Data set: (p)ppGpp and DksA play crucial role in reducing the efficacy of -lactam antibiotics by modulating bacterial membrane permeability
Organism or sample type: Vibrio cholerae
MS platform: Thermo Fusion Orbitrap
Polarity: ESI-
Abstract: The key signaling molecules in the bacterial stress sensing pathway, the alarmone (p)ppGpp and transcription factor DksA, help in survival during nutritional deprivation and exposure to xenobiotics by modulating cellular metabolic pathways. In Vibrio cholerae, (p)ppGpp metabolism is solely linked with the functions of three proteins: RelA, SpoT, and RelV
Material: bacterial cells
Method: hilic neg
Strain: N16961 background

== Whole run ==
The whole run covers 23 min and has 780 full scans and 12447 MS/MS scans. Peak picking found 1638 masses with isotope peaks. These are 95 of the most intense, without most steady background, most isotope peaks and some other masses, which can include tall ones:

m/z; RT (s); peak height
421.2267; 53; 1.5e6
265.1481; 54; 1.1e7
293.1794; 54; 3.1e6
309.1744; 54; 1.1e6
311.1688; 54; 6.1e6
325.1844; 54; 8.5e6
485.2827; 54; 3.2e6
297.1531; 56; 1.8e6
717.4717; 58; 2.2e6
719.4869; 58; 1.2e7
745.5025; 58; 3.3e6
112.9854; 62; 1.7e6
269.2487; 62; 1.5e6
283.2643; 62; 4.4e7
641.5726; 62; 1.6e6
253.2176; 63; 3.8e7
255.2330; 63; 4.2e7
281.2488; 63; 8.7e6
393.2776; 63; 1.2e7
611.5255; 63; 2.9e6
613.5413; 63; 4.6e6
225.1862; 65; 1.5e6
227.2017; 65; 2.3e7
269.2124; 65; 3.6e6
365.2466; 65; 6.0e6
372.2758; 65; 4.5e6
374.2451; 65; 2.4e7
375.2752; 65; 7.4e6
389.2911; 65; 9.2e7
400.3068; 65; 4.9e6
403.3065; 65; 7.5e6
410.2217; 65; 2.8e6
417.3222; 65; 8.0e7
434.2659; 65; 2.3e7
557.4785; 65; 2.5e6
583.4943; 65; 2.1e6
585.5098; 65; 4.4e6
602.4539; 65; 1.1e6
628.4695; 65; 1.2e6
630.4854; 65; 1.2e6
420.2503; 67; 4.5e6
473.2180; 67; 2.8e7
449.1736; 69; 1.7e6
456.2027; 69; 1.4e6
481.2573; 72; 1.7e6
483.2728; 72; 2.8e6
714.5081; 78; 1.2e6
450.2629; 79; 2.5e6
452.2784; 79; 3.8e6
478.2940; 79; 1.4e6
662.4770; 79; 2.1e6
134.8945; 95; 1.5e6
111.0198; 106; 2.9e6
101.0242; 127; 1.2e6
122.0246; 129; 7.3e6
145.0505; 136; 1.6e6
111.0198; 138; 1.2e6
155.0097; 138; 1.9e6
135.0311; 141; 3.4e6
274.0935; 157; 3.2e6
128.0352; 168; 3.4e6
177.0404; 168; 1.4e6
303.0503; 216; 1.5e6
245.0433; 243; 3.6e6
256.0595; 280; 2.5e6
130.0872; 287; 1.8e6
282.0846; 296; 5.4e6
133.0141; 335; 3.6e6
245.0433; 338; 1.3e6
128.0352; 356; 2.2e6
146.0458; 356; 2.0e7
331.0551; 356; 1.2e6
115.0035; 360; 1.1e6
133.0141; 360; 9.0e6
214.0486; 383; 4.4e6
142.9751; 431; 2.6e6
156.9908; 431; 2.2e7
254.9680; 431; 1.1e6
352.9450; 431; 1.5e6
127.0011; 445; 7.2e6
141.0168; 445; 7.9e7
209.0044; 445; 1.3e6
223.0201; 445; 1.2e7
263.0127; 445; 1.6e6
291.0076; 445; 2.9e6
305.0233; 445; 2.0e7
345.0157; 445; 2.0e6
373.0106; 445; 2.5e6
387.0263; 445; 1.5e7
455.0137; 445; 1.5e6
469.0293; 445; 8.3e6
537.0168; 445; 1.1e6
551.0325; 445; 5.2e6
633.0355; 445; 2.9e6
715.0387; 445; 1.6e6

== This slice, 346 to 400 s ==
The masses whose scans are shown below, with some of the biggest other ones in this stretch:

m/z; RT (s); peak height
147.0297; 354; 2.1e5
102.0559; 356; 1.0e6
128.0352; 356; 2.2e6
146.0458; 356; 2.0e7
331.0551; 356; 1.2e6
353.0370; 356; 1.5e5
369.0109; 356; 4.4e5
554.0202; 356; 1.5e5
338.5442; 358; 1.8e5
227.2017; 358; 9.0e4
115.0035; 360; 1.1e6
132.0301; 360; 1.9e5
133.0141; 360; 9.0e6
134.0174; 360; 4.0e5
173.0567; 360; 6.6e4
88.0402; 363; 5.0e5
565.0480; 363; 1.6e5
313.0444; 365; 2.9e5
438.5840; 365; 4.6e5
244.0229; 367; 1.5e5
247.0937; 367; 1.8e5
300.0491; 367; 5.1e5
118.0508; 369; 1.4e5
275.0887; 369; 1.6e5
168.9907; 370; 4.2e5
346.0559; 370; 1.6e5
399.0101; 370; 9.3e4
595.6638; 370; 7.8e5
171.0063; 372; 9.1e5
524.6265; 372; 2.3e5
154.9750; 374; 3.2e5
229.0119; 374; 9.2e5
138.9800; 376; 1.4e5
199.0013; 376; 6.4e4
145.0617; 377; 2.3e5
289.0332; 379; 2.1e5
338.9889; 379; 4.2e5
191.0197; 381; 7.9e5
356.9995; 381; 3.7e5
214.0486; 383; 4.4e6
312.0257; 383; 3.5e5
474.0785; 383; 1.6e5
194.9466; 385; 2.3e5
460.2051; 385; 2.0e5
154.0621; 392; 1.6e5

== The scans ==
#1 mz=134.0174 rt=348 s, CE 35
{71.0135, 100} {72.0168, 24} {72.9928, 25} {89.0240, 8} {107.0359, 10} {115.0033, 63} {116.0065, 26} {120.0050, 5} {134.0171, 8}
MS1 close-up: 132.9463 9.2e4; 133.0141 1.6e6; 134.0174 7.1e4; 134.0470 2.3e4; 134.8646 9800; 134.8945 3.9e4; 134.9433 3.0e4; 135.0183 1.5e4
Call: Likely Malic acid, O=C(O)CC(O)C(=O)O (C4H6O5, [M-H]-). The selected precursor is its M+1 isotope peak.

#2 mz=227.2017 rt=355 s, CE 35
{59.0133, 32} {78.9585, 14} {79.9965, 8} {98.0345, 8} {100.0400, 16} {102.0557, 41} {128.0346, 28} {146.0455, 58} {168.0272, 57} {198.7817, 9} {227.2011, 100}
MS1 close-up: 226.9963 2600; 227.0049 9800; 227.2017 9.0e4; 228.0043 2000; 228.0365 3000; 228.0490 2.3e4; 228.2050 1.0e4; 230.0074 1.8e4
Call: Likely formula C14H28O2 ([M-H]-, ion C14H27O2-). Much of the strong signal is not assigned to this ion.

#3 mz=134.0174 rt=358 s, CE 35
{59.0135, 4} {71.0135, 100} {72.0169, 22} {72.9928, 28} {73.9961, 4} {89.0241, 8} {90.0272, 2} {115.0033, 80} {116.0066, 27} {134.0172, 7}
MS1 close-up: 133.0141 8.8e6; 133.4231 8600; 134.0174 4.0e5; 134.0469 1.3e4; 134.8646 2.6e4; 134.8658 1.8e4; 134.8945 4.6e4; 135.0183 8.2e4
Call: Likely Malic acid, O=C(O)CC(O)C(=O)O (C4H6O5, [M-H]-). The selected precursor is its M+1 isotope peak.

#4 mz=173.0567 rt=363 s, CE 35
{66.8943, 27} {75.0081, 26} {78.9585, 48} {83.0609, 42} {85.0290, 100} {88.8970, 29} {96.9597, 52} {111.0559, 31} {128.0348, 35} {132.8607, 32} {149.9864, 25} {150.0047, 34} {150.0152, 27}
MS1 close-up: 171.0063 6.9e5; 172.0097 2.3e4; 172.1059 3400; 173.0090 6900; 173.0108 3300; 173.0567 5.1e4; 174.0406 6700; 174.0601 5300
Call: Ion formula probably C6H9N2O4-. Much of the strong signal is not assigned to this ion.

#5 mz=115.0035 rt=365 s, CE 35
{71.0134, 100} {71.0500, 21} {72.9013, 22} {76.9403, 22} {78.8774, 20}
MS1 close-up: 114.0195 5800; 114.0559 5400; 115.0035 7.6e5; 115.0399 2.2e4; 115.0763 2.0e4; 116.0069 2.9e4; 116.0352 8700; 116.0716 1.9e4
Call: Likely formula C4H4O4 ([M-H]-, ion C4H3O4-).
Possible structures for C4H4O4 [M-H]- (probability):
0.26 Fumaric acid, O=C(O)C=CC(=O)O
0.74 none of these
Peaks:
m/z 71.0134 C3H3O2- (loss of CO2)

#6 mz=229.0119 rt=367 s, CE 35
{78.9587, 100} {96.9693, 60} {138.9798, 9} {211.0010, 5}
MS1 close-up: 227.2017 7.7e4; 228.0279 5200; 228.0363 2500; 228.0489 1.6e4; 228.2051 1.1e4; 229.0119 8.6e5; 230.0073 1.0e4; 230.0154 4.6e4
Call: Ion formula C5H10O8P-; adduct and structure open.
Peaks:
m/z 78.9587 O3P-
m/z 96.9693 H2O4P-
m/z 138.9798 C2H4O5P- (loss of C3H6O3)
m/z 211.0010 C5H8O7P- (loss of H2O)

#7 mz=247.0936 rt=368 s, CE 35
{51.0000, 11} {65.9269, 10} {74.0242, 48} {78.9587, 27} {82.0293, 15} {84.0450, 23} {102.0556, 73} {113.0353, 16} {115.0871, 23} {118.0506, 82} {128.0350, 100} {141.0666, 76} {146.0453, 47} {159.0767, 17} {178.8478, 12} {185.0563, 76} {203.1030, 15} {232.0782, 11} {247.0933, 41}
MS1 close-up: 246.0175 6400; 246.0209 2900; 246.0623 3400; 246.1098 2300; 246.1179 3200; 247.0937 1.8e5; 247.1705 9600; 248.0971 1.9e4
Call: Likely formula C9H16N2O6 ([M-H]-, ion C9H15N2O6-). Likely class: Carboxylic acids and derivatives.
Possible structures for C9H16N2O6 [M-H]- (probability):
0.18 Thr-Glu, CC(O)C(N)C(=O)NC(CCC(=O)O)C(=O)O
0.12 Glu-Thr, CC(O)C(NC(=O)C(N)CCC(=O)O)C(=O)O
0.70 none of these
Peaks:
m/z 74.0242 C2H4NO2-
m/z 82.0293 C4H4NO-
m/z 84.0450 C4H6NO-
m/z 102.0556 C4H8NO2-
m/z 113.0353 C4H5N2O2-
m/z 115.0871 C5H11N2O-
m/z 118.0506 C4H8NO3-
m/z 128.0350 C5H6NO3-
m/z 141.0666 C6H9N2O2-
m/z 146.0453 C5H8NO4-
m/z 159.0767 C6H11N2O3- (loss of C3H4O3)
m/z 185.0563 C7H9N2O4- (loss of C2H6O2)
m/z 203.1030 C8H15N2O4- (loss of CO2)
m/z 247.0933 precursor

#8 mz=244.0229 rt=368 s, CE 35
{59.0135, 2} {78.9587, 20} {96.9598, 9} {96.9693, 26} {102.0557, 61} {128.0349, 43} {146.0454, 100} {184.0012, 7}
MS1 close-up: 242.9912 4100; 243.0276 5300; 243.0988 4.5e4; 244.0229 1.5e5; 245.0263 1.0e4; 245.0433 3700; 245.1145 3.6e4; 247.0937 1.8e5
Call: Ion formula probably C5H11NO8P-. Likely class: Carboxylic acids and derivatives.
Peaks:
m/z 78.9587 O3P-
m/z 96.9693 H2O4P-
m/z 102.0557 C4H8NO2-
m/z 128.0349 C5H6NO3-
m/z 146.0454 C5H8NO4- (loss of H3PO4)
m/z 184.0012 C3H7NO6P- (loss of C2H4O2)

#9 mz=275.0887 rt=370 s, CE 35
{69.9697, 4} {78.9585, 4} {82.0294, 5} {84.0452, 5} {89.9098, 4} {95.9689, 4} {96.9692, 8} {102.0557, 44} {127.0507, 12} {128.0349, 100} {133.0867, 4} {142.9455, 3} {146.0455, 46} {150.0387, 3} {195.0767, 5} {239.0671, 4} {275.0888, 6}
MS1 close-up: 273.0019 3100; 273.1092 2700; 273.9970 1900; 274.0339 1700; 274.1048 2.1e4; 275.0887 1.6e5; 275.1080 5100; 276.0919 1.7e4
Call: Ion formula C10H15N2O7-; adduct and structure open. Likely class: Carboxylic acids and derivatives.
Peaks:
m/z 82.0294 C4H4NO-
m/z 84.0452 C4H6NO-
m/z 102.0557 C4H8NO2-
m/z 127.0507 C5H7N2O2-
m/z 128.0349 C5H6NO3-
m/z 146.0455 C5H8NO4-
m/z 195.0767 C9H11N2O3- (loss of CH4O4)
m/z 239.0671 C10H11N2O5- (loss of 2 H2O)
m/z 275.0888 precursor

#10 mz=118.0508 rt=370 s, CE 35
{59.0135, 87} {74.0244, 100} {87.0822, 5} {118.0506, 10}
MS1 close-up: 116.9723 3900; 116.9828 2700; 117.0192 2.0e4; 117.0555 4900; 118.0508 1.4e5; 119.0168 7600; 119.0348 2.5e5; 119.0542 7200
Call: Elutes with scan 7, whose fragments include this mass, so it may be a piece broken off in the ion source. From this scan alone: Likely formula C4H9NO3 ([M-H]-, ion C4H8NO3-).
Possible structures for C4H9NO3 [M-H]- (probability):
0.26 .gamma.-Amino-.beta.-hydroxybutyric acid, NCC(O)CC(=O)O
0.74 none of these
Peaks:
m/z 59.0135 C2H3O2- (loss of C2H5NO)
m/z 74.0244 C2H4NO2- (loss of C2H4O)
m/z 118.0506 precursor

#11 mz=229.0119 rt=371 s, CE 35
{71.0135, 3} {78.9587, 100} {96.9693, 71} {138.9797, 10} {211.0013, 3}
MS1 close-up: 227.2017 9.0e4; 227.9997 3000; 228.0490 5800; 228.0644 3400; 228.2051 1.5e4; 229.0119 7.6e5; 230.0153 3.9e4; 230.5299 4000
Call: Ion formula C5H10O8P-; adduct and structure open.
Peaks:
m/z 78.9587 O3P-
m/z 96.9693 H2O4P-
m/z 138.9797 C2H4O5P- (loss of C3H6O3)

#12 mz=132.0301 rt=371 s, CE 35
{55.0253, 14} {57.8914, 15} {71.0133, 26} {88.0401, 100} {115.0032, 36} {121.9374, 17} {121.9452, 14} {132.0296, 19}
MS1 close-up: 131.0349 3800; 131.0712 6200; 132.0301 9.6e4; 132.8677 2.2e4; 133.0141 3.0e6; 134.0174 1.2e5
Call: [M-H]- of C4H7NO4: Aspartic acid, NC(CC(=O)O)C(=O)O. Likely class: Carboxylic acids and derivatives.
Possible structures for C4H7NO4 [M-H]- (probability):
0.94 Aspartic acid, NC(CC(=O)O)C(=O)O
0.06 none of these
Peaks:
m/z 71.0133 C3H3O2- (loss of CH3NO2)
m/z 88.0401 C3H6NO2- (loss of CO2)
m/z 115.0032 C4H3O4- (loss of NH3)
m/z 132.0296 precursor

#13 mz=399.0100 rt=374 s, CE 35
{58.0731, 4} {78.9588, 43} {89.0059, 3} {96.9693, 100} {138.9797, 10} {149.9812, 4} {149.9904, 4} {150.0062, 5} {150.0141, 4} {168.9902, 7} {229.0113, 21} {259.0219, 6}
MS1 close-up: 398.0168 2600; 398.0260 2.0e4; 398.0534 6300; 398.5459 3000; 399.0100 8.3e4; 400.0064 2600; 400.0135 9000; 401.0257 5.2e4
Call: Likely formula C8H18O14P2 ([M-H]-, ion C8H17O14P2-). Likely class: Organooxygen compounds.
Possible structures for C8H18O14P2 [M-H]- (probability):
0.19 O=C(C(O)C(O)COP(=O)(O)O)C(O)C(O)C(O)COP(=O)(O)O (in silico)
0.04 O=P(O)(O)OCC(O)C(O)C1OC(OP(=O)(O)O)C(O)C(O)C1O
0.77 none of these
Peaks:
m/z 78.9588 O3P-
m/z 96.9693 H2O4P-
m/z 138.9797 C2H4O5P-
m/z 168.9902 C3H6O6P-
m/z 229.0113 C5H10O8P-
m/z 259.0219 C6H12O9P-

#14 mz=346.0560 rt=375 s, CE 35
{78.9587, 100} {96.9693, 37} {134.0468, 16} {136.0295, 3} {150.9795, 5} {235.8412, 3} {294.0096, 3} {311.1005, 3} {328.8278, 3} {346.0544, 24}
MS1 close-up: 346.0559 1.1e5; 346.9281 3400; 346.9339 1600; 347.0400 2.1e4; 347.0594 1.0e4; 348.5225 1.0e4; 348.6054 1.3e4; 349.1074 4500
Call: Ion formula C10H13N5O7P-; adduct and structure open. Likely class: Purine nucleotides.
Peaks:
m/z 78.9587 O3P-
m/z 96.9693 H2O4P-
m/z 134.0468 C5H4N5-
m/z 150.9795 C3H4O5P-
m/z 346.0544 precursor

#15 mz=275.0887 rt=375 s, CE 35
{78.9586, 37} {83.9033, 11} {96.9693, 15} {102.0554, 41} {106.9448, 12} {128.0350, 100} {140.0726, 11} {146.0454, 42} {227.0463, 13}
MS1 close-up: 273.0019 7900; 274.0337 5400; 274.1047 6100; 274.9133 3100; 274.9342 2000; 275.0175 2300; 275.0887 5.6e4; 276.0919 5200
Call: Ion formula C10H15N2O7-; adduct and structure open.
Peaks:
m/z 102.0554 C4H8NO2-
m/z 128.0350 C5H6NO3-
m/z 146.0454 C5H8NO4-

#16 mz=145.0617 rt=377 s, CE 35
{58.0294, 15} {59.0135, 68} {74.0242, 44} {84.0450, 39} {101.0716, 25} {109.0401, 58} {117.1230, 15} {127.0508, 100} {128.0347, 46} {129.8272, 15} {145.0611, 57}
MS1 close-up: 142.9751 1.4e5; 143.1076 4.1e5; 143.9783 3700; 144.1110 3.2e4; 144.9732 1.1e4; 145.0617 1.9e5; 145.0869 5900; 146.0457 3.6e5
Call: Likely formula C5H10N2O3 ([M-H]-, ion C5H9N2O3-).
Possible structures for C5H10N2O3 [M-H]- (probability):
0.32 Glutamine, NC(=O)CCC(N)C(=O)O
0.03 4,4-diamino-5-oxopentanoic acid, NC(N)(C=O)CCC(=O)O
0.65 none of these
Peaks:
m/z 58.0294 C2H4NO- (loss of C3H5NO2)
m/z 59.0135 C2H3O2- (loss of C3H6N2O)
m/z 74.0242 C2H4NO2- (loss of C3H5NO)
m/z 84.0450 C4H6NO- (loss of CH3NO2)
m/z 101.0716 C4H9N2O- (loss of CO2)
m/z 109.0401 C5H5N2O- (loss of 2 H2O)
m/z 127.0508 C5H7N2O2- (loss of H2O)
m/z 128.0347 C5H6NO3- (loss of NH3)
m/z 145.0611 precursor

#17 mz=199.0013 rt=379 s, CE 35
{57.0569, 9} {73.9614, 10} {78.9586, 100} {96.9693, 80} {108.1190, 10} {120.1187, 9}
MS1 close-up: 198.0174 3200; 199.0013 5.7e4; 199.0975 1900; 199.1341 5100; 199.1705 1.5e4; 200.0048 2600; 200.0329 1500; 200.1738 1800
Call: Likely formula C4H9O7P ([M-H]-, ion C4H8O7P-).
Possible structures for C4H9O7P [M-H]- (probability):
0.27 Erythrose 4-phosphate, O=CC(O)C(O)COP(=O)(O)O
0.09 Erythrose-4-phosphate, O=C(CO)C(O)COP(=O)(O)O
0.06 Erythrulose 1-phosphate, O=C(COP(=O)(O)O)C(O)CO
0.58 none of these
Peaks:
m/z 78.9586 O3P-
m/z 96.9693 H2O4P-

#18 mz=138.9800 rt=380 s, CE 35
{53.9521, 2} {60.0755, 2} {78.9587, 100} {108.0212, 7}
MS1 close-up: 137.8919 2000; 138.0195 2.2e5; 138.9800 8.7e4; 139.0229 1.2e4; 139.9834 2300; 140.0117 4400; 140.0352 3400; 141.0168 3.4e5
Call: Ion formula C2H4O5P-; adduct and structure open.
Peaks:
m/z 78.9587 O3P- (loss of C2H4O2)

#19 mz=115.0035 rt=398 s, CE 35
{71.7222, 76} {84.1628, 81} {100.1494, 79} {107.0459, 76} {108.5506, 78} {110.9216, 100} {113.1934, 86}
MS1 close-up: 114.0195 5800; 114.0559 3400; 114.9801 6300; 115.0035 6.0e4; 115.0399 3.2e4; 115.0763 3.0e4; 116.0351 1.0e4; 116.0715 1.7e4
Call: Ion formula probably C4H3O4-. This scan alone may not settle the call. Much of the strong signal is not assigned to this ion. The spectrum may be mixed.

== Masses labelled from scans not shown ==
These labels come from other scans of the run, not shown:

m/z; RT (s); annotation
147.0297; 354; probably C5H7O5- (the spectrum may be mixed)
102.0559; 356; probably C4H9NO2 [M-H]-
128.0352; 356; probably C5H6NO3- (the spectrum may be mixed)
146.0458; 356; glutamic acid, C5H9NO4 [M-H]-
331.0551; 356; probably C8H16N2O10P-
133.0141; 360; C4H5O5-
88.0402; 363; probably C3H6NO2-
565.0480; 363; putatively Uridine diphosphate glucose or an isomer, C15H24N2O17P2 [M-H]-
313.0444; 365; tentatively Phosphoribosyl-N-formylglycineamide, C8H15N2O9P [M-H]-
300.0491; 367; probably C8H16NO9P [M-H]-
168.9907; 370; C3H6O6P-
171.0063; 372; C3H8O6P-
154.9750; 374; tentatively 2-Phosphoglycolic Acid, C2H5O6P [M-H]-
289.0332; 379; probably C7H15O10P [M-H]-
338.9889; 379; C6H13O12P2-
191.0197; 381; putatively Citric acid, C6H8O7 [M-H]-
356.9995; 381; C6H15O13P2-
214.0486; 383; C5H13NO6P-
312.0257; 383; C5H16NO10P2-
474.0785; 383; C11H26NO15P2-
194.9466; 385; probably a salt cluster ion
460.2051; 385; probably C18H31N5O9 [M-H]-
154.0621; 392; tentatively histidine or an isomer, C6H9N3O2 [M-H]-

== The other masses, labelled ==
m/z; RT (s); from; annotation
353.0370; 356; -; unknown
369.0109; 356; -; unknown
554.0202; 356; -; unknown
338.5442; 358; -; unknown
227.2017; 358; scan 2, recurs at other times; probably C14H28O2 [M-H]- (the spectrum may be mixed) (perhaps background, or a peak's tail)
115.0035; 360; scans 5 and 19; probably C4H4O4 [M-H]-
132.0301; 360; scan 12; Aspartic acid, C4H7NO4 [M-H]-
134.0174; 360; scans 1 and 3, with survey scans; probably an isotope peak of 133.0141
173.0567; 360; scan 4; tentatively C6H9N2O4- (the spectrum may be mixed)
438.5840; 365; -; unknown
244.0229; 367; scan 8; tentatively C5H11NO8P-
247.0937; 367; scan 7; probably C9H16N2O6 [M-H]-
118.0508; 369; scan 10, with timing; C4H8NO3-, probably an in-source fragment of the molecule that gives 247.0937 (C9H16N2O6)
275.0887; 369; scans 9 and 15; C10H15N2O7-
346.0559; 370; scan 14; C10H13N5O7P-
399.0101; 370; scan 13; probably C8H18O14P2 [M-H]-
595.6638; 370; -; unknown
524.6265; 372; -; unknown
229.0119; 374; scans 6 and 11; C5H10O8P-
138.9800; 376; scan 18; C2H4O5P-
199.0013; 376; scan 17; probably C4H9O7P [M-H]-
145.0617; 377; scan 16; probably C5H10N2O3 [M-H]-

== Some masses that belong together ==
- At 367 s, 2 masses probably come from one molecule, C9H16N2O6: 247.0937 [M-H]- and 118.0508 fragment.